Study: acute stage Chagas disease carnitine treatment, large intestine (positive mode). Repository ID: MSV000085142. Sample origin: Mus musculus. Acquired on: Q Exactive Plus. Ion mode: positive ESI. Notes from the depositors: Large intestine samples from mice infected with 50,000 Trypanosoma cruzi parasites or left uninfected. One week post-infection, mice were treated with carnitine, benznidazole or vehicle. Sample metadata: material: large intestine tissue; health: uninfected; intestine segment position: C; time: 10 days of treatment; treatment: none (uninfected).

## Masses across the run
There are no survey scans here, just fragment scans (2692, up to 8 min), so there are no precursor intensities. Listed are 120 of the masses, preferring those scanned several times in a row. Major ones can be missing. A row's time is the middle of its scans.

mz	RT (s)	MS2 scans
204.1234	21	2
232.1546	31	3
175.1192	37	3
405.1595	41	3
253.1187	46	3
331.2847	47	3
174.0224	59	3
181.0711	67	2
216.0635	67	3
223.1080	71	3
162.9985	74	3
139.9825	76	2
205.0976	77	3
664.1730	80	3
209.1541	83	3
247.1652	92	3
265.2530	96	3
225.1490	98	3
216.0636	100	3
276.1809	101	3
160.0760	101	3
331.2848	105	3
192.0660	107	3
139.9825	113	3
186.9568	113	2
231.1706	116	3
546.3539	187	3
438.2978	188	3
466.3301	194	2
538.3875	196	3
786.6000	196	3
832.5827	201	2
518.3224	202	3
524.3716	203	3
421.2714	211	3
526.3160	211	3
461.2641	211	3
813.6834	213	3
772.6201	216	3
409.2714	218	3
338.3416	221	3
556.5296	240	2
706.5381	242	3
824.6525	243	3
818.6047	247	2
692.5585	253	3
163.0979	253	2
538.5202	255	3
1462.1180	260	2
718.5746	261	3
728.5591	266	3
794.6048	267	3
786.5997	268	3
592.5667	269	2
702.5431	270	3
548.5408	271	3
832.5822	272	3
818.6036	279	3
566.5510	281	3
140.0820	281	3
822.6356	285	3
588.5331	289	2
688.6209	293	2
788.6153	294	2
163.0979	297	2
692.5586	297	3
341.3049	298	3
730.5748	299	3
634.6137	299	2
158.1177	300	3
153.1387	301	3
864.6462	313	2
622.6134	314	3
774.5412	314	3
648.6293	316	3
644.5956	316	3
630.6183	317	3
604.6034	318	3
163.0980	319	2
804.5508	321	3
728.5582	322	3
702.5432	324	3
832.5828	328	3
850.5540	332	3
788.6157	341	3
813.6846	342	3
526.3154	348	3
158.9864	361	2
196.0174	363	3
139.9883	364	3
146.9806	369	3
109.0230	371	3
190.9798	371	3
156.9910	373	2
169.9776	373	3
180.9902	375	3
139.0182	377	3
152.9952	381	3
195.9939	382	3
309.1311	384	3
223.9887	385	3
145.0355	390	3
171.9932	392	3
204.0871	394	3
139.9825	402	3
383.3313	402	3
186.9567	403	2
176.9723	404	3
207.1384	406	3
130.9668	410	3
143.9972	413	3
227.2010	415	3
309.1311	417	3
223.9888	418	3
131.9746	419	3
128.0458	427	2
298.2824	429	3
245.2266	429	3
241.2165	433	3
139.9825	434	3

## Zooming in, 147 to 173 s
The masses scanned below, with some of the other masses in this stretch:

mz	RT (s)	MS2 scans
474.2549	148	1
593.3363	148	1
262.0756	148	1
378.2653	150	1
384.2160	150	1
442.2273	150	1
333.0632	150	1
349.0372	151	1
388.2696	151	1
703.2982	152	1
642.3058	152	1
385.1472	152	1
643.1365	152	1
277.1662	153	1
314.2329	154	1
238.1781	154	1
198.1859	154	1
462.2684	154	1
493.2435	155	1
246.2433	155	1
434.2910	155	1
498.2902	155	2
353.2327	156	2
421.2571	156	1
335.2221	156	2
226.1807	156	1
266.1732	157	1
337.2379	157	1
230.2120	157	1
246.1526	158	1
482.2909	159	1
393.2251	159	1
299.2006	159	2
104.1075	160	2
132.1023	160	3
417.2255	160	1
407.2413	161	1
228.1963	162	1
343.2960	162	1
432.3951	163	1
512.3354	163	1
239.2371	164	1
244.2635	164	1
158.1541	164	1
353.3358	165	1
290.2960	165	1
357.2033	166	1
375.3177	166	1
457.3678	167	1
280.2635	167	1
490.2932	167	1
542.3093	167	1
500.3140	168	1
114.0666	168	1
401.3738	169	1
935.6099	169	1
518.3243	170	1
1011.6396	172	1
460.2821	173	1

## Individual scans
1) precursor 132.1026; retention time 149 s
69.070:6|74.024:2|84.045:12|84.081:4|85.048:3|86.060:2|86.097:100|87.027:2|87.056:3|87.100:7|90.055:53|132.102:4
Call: [M+H]+ of C6H13NO2; a weak lead is Leucine, CC(C)CC(N)C(=O)O or something close to it. Likely class: Carboxylic acids and derivatives.
Peaks: m/z 69.070 C5H9+ | m/z 84.045 C4H6NO+ | m/z 84.081 C5H10N+ | m/z 86.097 C5H12N+ | m/z 90.055 C3H8NO2+ | m/z 132.102 precursor

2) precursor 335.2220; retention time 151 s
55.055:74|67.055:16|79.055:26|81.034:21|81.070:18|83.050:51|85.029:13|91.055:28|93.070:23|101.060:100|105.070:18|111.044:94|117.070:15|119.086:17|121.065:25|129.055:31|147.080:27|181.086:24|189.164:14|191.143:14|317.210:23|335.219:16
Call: Level 3: related to the [M+H]+ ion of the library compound, CCC=CCC(O)C=CC1C(O)CC2OC(=CCCCC(=O)O)CC21, with -O (-15.9949 Da). 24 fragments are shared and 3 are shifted. Likely C20H30O4, observed as [M+H]+. Most simply one oxygen fewer (a deoxy form), position undetermined. The formula is firmer than the structure.
Peaks: m/z 55.055 C4H7+ | m/z 67.055 C5H7+ | m/z 79.055 C6H7+ | m/z 81.070 C6H9+ | m/z 83.050 C5H7O+ | m/z 91.055 C7H7+ | m/z 93.070 C7H9+ | m/z 101.060 C5H9O2+ | m/z 105.070 C8H9+ | m/z 111.044 C6H7O2+ | m/z 117.070 C9H9+ | m/z 119.086 C9H11+ | m/z 121.065 C8H9O+ | m/z 129.055 C6H9O3+ | m/z 147.080 C10H11O+ | m/z 181.086 C10H13O3+ | m/z 335.219 precursor

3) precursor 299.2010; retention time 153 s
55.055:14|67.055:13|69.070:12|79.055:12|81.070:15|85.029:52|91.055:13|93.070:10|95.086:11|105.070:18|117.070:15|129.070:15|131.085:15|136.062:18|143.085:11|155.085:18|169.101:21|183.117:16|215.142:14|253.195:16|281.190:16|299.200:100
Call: Appears at about the same time as scan 2, and the two masses fit one molecule, C20H30O4, as [M+H]+ there and [M+H-2H2O]+ here. Going by this scan only: Low-mass fragments fit 169.101 C13H13+, 155.085 C12H11+, 143.085 C11H11+, 131.085 C10H11+, 129.070 C10H9+, 117.070 C9H9+, 105.070 C8H9+, 95.086 C7H11+, 93.070 C7H9+, 91.055 C7H7+, 85.029 C4H5O2+, 81.070 C6H9+, 79.055 C6H7+, 69.070 C5H9+, 67.055 C5H7+, 55.055 C4H7+. No formula scored well. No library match.

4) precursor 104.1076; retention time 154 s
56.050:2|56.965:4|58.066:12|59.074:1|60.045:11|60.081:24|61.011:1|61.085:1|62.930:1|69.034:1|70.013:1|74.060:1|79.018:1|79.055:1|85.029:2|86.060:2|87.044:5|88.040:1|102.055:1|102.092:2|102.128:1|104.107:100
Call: Best ion formula, uncertain: C5H14NO+.
Peaks: m/z 56.050 C3H6N+ | m/z 58.066 C3H8N+ | m/z 60.045 C2H6NO+ | m/z 60.081 C3H10N+ | m/z 104.107 precursor

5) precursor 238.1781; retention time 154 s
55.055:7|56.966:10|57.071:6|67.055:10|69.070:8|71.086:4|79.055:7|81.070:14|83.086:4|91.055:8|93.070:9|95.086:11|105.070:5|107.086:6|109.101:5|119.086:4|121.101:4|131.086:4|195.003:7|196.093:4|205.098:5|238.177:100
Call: The ion is C12H25NNaO2+. Another ion of the same compound would help confirm this.
Peaks: m/z 55.055 C4H7+ | m/z 57.071 C4H9+ | m/z 67.055 C5H7+ | m/z 69.070 C5H9+ | m/z 71.086 C5H11+ | m/z 79.055 C6H7+ | m/z 81.070 C6H9+ | m/z 83.086 C6H11+ | m/z 91.055 C7H7+ | m/z 93.070 C7H9+ | m/z 95.086 C7H11+ | m/z 105.070 C8H9+ | m/z 107.086 C8H11+ | m/z 109.101 C8H13+ | m/z 119.086 C9H11+ | m/z 121.101 C9H13+ | m/z 238.177 precursor

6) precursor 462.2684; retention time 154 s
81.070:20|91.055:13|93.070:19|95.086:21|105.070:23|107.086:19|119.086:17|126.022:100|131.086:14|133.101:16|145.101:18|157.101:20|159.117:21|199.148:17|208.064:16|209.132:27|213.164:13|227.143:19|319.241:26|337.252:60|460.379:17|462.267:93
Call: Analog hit: Taurocholic acid | CC(CCC(=O)NCCS(=O)(=O)O)C1CCC2C3C(O)CC4CC(O)CCC4(C)C3CC(O)C12C | [M+H-2H2O]+ | delta -18.0106 | -H2O. (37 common, 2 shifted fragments) That gives C26H40NO4S+. The link is tentative.
Peaks: m/z 81.070 C6H9+ | m/z 91.055 C7H7+ | m/z 93.070 C7H9+ | m/z 95.086 C7H11+ | m/z 105.070 C8H9+ | m/z 107.086 C8H11+ | m/z 119.086 C9H11+ | m/z 126.022 C2H8NO3S+ | m/z 131.086 C10H11+ | m/z 133.101 C10H13+ | m/z 145.101 C11H13+ | m/z 157.101 C12H13+ | m/z 159.117 C12H15+ | m/z 199.148 C15H19+ | m/z 208.064 C7H14NO4S+ | m/z 209.132 C16H17+ | m/z 213.164 C16H21+ | m/z 319.241 C24H31+ | m/z 337.252 C24H33O+ | m/z 462.267 precursor

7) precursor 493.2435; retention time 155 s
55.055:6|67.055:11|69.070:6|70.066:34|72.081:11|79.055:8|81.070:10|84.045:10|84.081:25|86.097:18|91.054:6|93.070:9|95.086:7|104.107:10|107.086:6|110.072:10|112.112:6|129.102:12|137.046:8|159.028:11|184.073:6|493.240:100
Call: Low-mass fragments fit 112.112 C7H14N+, 110.072 C5H8N3+, 107.086 C8H11+, 104.107 C5H14NO+, 95.086 C7H11+, 93.070 C7H9+, 91.054 C7H7+, 86.097 C5H12N+, 84.081 C5H10N+, 84.045 C4H6NO+, 81.070 C6H9+, 79.055 C6H7+, 72.081 C4H10N+, 70.066 C4H8N+, 69.070 C5H9+, 67.055 C5H7+, 55.055 C4H7+. No formula scored well. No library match.

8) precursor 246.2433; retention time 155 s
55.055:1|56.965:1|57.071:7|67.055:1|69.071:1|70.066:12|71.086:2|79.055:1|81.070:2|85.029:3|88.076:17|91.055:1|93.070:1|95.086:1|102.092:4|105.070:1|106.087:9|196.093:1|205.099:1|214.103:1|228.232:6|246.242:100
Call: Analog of Lauryldiethanolamine (CCCCCCCCCCCCN(CCO)CCO); mass difference -28.0313, -C2H4. 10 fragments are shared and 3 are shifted. Formula C14H31NO2, [M+H]+. The scaffold is a hypothesis.
Peaks: m/z 55.055 C4H7+ | m/z 57.071 C4H9+ | m/z 69.071 C5H9+ | m/z 70.066 C4H8N+ | m/z 71.086 C5H11+ | m/z 88.076 C4H10NO+ | m/z 102.092 C5H12NO+ | m/z 106.087 C4H12NO2+ | m/z 228.232 C14H30NO+ | m/z 246.242 precursor

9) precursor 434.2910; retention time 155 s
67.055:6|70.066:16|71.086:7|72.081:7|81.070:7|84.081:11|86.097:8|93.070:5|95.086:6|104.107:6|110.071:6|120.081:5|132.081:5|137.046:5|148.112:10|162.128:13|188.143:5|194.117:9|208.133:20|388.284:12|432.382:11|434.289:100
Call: The ion is best explained as C25H40NO5+.
Peaks: m/z 67.055 C5H7+ | m/z 70.066 C4H8N+ | m/z 71.086 C5H11+ | m/z 72.081 C4H10N+ | m/z 81.070 C6H9+ | m/z 84.081 C5H10N+ | m/z 86.097 C5H12N+ | m/z 93.070 C7H9+ | m/z 95.086 C7H11+ | m/z 104.107 C5H14NO+ | m/z 120.081 C8H10N+ | m/z 132.081 C9H10N+ | m/z 137.046 C4H9O5+ | m/z 148.112 C10H14N+ | m/z 162.128 C11H16N+ | m/z 188.143 C13H18N+ | m/z 194.117 C11H16NO2+ | m/z 208.133 C12H18NO2+ | m/z 388.284 C24H38NO3+ | m/z 434.289 precursor

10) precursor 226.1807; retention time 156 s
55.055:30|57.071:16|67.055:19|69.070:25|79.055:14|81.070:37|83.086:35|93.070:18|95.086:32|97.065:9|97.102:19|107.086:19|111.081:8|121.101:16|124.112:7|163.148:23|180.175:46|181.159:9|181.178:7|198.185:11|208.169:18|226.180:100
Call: The ion is C13H24NO2+.
Peaks: m/z 55.055 C4H7+ | m/z 57.071 C4H9+ | m/z 67.055 C5H7+ | m/z 69.070 C5H9+ | m/z 79.055 C6H7+ | m/z 81.070 C6H9+ | m/z 83.086 C6H11+ | m/z 93.070 C7H9+ | m/z 95.086 C7H11+ | m/z 97.065 C6H9O+ | m/z 97.102 C7H13+ | m/z 107.086 C8H11+ | m/z 111.081 C7H11O+ | m/z 121.101 C9H13+ | m/z 124.112 C8H14N+ | m/z 163.148 C12H19+ | m/z 180.175 C12H22N+ | m/z 181.159 C12H21O+ | m/z 198.185 C12H24NO+ | m/z 208.169 C13H22NO+ | m/z 226.180 precursor

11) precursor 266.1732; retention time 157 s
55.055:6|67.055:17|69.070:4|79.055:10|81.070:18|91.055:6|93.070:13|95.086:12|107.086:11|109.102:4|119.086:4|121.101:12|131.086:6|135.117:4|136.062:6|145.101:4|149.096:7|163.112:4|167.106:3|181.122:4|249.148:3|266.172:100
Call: The ion is C13H25NNaO3+. Another ion of the same compound would help confirm this.
Peaks: m/z 55.055 C4H7+ | m/z 67.055 C5H7+ | m/z 69.070 C5H9+ | m/z 79.055 C6H7+ | m/z 81.070 C6H9+ | m/z 91.055 C7H7+ | m/z 93.070 C7H9+ | m/z 95.086 C7H11+ | m/z 107.086 C8H11+ | m/z 109.102 C8H13+ | m/z 119.086 C9H11+ | m/z 121.101 C9H13+ | m/z 131.086 C10H11+ | m/z 135.117 C10H15+ | m/z 145.101 C11H13+ | m/z 149.096 C10H13O+ | m/z 163.112 C11H15O+ | m/z 167.106 C10H15O2+ | m/z 181.122 C11H17O2+ | m/z 249.148 C13H22NaO3+ | m/z 266.172 precursor

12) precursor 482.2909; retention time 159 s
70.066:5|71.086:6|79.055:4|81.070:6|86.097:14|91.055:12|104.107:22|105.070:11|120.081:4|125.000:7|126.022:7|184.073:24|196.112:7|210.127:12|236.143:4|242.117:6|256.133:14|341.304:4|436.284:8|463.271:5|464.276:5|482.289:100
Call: Formula candidates: C29H40NO5+, score 0.89. If C29H40NO5+: assigned product ions: 436.284 C28H38NO3+, 256.133 C16H18NO2+, 242.117 C15H16NO2+, 236.143 C17H18N+, 210.127 C15H16N+, 196.112 C14H14N+, 120.081 C8H10N+, 105.070 C8H9+, 104.107 C5H14NO+, 91.055 C7H7+, 86.097 C5H12N+, 81.070 C6H9+, 79.055 C6H7+, 71.086 C5H11+, 70.066 C4H8N+. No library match.

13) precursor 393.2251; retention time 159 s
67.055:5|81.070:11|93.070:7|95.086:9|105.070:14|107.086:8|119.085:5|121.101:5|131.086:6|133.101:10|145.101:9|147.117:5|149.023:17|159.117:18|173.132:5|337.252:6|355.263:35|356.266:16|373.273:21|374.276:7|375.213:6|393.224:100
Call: Best ion formula, uncertain: C20H34NaO6+.
Peaks: m/z 67.055 C5H7+ | m/z 81.070 C6H9+ | m/z 93.070 C7H9+ | m/z 95.086 C7H11+ | m/z 105.070 C8H9+ | m/z 107.086 C8H11+ | m/z 119.085 C9H11+ | m/z 121.101 C9H13+ | m/z 131.086 C10H11+ | m/z 133.101 C10H13+ | m/z 145.101 C11H13+ | m/z 147.117 C11H15+ | m/z 149.023 C8H5O3+ | m/z 159.117 C12H15+ | m/z 173.132 C13H17+ | m/z 375.213 C20H32NaO5+ | m/z 393.224 precursor

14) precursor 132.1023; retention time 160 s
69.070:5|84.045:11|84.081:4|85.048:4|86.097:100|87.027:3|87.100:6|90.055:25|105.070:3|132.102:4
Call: [M+H]+ of C6H13NO2; a weak lead is Leucine, CC(C)CC(N)C(=O)O or something close to it. Likely class: Carboxylic acids and derivatives.
Peaks: m/z 69.070 C5H9+ | m/z 84.045 C4H6NO+ | m/z 84.081 C5H10N+ | m/z 86.097 C5H12N+ | m/z 90.055 C3H8NO2+ | m/z 132.102 precursor

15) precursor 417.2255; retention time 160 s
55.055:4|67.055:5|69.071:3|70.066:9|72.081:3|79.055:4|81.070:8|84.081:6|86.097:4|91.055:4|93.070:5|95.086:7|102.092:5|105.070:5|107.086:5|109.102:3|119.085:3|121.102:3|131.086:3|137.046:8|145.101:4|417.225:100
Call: Low-mass fragments fit 145.101 C11H13+, 131.086 C10H11+, 121.102 C9H13+, 119.085 C9H11+, 109.102 C8H13+, 107.086 C8H11+, 105.070 C8H9+, 102.092 C5H12NO+, 95.086 C7H11+, 93.070 C7H9+, 91.055 C7H7+, 86.097 C5H12N+, 84.081 C5H10N+, 81.070 C6H9+, 79.055 C6H7+, 72.081 C4H10N+, 70.066 C4H8N+, 69.071 C5H9+, 67.055 C5H7+, 55.055 C4H7+. No formula scored well. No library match.

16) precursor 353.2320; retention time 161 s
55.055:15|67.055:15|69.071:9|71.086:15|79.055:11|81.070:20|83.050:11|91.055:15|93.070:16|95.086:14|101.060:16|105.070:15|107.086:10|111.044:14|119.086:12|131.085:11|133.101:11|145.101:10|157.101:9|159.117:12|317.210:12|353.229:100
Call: Precursor loses 2 H2O to 317.210. Low-mass fragments fit 159.117 C12H15+, 145.101 C11H13+, 133.101 C10H13+, 131.085 C10H11+, 119.086 C9H11+, 107.086 C8H11+, 105.070 C8H9+, 101.060 C5H9O2+, 95.086 C7H11+, 93.070 C7H9+, 91.055 C7H7+, 83.050 C5H7O+, 81.070 C6H9+, 79.055 C6H7+, 71.086 C5H11+, 69.071 C5H9+, 67.055 C5H7+, 55.055 C4H7+. No formula scored well. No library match.

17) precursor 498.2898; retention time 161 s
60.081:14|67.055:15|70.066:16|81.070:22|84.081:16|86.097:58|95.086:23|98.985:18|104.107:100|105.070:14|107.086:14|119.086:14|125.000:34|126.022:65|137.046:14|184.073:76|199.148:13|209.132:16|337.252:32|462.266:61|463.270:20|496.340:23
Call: Low-mass fragments fit 119.086 C9H11+, 107.086 C8H11+, 105.070 C8H9+, 104.107 C5H14NO+, 95.086 C7H11+, 86.097 C5H12N+, 84.081 C5H10N+, 81.070 C6H9+, 70.066 C4H8N+, 67.055 C5H7+, 60.081 C3H10N+. No formula scored well. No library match. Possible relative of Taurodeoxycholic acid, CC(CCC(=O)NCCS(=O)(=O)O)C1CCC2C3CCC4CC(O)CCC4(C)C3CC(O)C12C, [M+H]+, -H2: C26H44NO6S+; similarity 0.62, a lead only.

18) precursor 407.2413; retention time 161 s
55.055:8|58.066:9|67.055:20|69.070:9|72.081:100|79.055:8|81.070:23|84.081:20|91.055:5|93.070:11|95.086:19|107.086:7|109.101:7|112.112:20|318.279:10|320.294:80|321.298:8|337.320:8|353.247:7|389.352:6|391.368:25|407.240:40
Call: Low-mass fragments fit 112.112 C7H14N+, 109.101 C8H13+, 107.086 C8H11+, 95.086 C7H11+, 93.070 C7H9+, 91.055 C7H7+, 84.081 C5H10N+, 81.070 C6H9+, 79.055 C6H7+, 72.081 C4H10N+, 69.070 C5H9+, 67.055 C5H7+, 58.066 C3H8N+, 55.055 C4H7+. No formula scored well. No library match.

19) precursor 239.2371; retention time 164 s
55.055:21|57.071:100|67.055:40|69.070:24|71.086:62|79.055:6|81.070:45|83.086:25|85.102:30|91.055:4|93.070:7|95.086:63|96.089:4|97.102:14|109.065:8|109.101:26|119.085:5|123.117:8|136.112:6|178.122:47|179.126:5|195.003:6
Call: The ion is C16H31O+.
Peaks: m/z 55.055 C4H7+ | m/z 57.071 C4H9+ | m/z 67.055 C5H7+ | m/z 69.070 C5H9+ | m/z 71.086 C5H11+ | m/z 79.055 C6H7+ | m/z 81.070 C6H9+ | m/z 83.086 C6H11+ | m/z 85.102 C6H13+ | m/z 93.070 C7H9+ | m/z 95.086 C7H11+ | m/z 97.102 C7H13+ | m/z 109.101 C8H13+ | m/z 123.117 C9H15+

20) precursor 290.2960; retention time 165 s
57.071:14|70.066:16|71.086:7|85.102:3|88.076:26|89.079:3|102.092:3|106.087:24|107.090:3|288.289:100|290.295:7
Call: Low-mass fragments fit 88.076 C4H10NO+, 71.086 C5H11+, 70.066 C4H8N+, 57.071 C4H9+. No formula scored well. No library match.

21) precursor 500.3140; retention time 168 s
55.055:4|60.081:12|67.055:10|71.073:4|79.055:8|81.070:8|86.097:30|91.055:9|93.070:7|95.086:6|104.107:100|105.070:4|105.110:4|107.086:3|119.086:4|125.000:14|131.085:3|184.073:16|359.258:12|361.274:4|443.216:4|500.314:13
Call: The ion is C26H47NO6P+. Likely class: Glycerophospholipids.
Peaks: m/z 55.055 C4H7+ | m/z 60.081 C3H10N+ | m/z 67.055 C5H7+ | m/z 79.055 C6H7+ | m/z 81.070 C6H9+ | m/z 86.097 C5H12N+ | m/z 91.055 C7H7+ | m/z 93.070 C7H9+ | m/z 95.086 C7H11+ | m/z 104.107 C5H14NO+ | m/z 105.070 C8H9+ | m/z 119.086 C9H11+ | m/z 125.000 C2H6O4P+ | m/z 184.073 C5H15NO4P+ | m/z 359.258 C23H35O3+ | m/z 500.314 precursor

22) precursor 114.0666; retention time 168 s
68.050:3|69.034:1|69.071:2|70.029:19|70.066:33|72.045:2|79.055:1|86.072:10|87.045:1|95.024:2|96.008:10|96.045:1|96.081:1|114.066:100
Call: C4H8N3O+; most likely C4H7N3O as [M+H]+. No structure assigned.

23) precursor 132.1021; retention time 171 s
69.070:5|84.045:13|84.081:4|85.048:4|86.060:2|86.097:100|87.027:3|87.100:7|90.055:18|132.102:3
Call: [M+H]+ of C6H13NO2; a weak lead is Leucine, CC(C)CC(N)C(=O)O or something close to it. Likely class: Carboxylic acids and derivatives.
Peaks: m/z 69.070 C5H9+ | m/z 84.045 C4H6NO+ | m/z 84.081 C5H10N+ | m/z 86.097 C5H12N+ | m/z 90.055 C3H8NO2+ | m/z 132.102 precursor

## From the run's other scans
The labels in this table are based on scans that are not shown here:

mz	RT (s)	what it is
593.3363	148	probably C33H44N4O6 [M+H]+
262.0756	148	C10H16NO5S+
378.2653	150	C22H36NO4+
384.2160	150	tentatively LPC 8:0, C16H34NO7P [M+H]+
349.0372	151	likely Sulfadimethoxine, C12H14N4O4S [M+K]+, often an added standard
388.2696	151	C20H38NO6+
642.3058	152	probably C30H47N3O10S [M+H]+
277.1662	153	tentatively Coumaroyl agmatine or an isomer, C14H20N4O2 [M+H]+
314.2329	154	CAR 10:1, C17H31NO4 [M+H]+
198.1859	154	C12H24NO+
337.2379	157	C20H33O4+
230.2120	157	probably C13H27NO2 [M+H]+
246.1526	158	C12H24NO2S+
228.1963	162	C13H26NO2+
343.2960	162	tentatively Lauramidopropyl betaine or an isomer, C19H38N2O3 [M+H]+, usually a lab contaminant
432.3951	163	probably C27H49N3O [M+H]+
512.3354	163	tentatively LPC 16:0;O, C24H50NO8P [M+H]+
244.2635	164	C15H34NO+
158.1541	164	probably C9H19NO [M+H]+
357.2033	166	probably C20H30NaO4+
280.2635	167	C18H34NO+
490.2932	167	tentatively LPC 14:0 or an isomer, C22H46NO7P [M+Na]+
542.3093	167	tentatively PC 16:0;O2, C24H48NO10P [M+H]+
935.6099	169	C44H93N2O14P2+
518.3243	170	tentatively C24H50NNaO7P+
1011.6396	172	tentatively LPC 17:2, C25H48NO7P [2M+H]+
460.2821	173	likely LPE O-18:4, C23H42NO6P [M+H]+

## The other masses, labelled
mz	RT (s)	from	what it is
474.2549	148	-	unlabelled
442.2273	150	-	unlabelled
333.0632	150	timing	probably [M+Na]+ of the molecule that gives 349.0372 (likely Sulfadimethoxine), often an added standard
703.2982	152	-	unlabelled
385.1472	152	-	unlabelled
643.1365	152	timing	probably [2M+Na]+ of the molecule that gives 349.0372 (likely Sulfadimethoxine), often an added standard
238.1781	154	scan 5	probably C12H25NNaO2+
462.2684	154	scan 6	C26H40NO4S+
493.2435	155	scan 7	unlabelled
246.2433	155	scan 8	probably C14H31NO2 [M+H]+
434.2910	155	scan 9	C25H40NO5+
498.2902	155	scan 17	unlabelled
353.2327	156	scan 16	unlabelled
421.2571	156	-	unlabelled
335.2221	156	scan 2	probably C20H30O4 [M+H]+
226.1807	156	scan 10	C13H24NO2+
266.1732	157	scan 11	probably C13H25NNaO3+
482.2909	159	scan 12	unlabelled
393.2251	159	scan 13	tentatively C20H34NaO6+
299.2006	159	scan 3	unlabelled
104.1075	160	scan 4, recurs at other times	tentatively C5H14NO+ (perhaps background, or a peak's tail)
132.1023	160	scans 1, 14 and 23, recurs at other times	tentatively Leucine or an isomer, C6H13NO2 [M+H]+ (perhaps background, or a peak's tail)
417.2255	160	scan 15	unlabelled
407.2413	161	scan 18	unlabelled
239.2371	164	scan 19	C16H31O+
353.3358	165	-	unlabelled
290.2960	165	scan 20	unlabelled
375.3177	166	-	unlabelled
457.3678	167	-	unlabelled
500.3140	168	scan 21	C26H47NO6P+
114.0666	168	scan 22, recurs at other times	probably C4H7N3O [M+H]+ (perhaps background, or a peak's tail)
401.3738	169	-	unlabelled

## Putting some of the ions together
- At 151 s, 3 masses probably come from one molecule, likely Sulfadimethoxine (C12H14N4O4S), often an added standard: 349.0372 [M+K]+, 333.0632 [M+Na]+ and 643.1365 [2M+Na]+.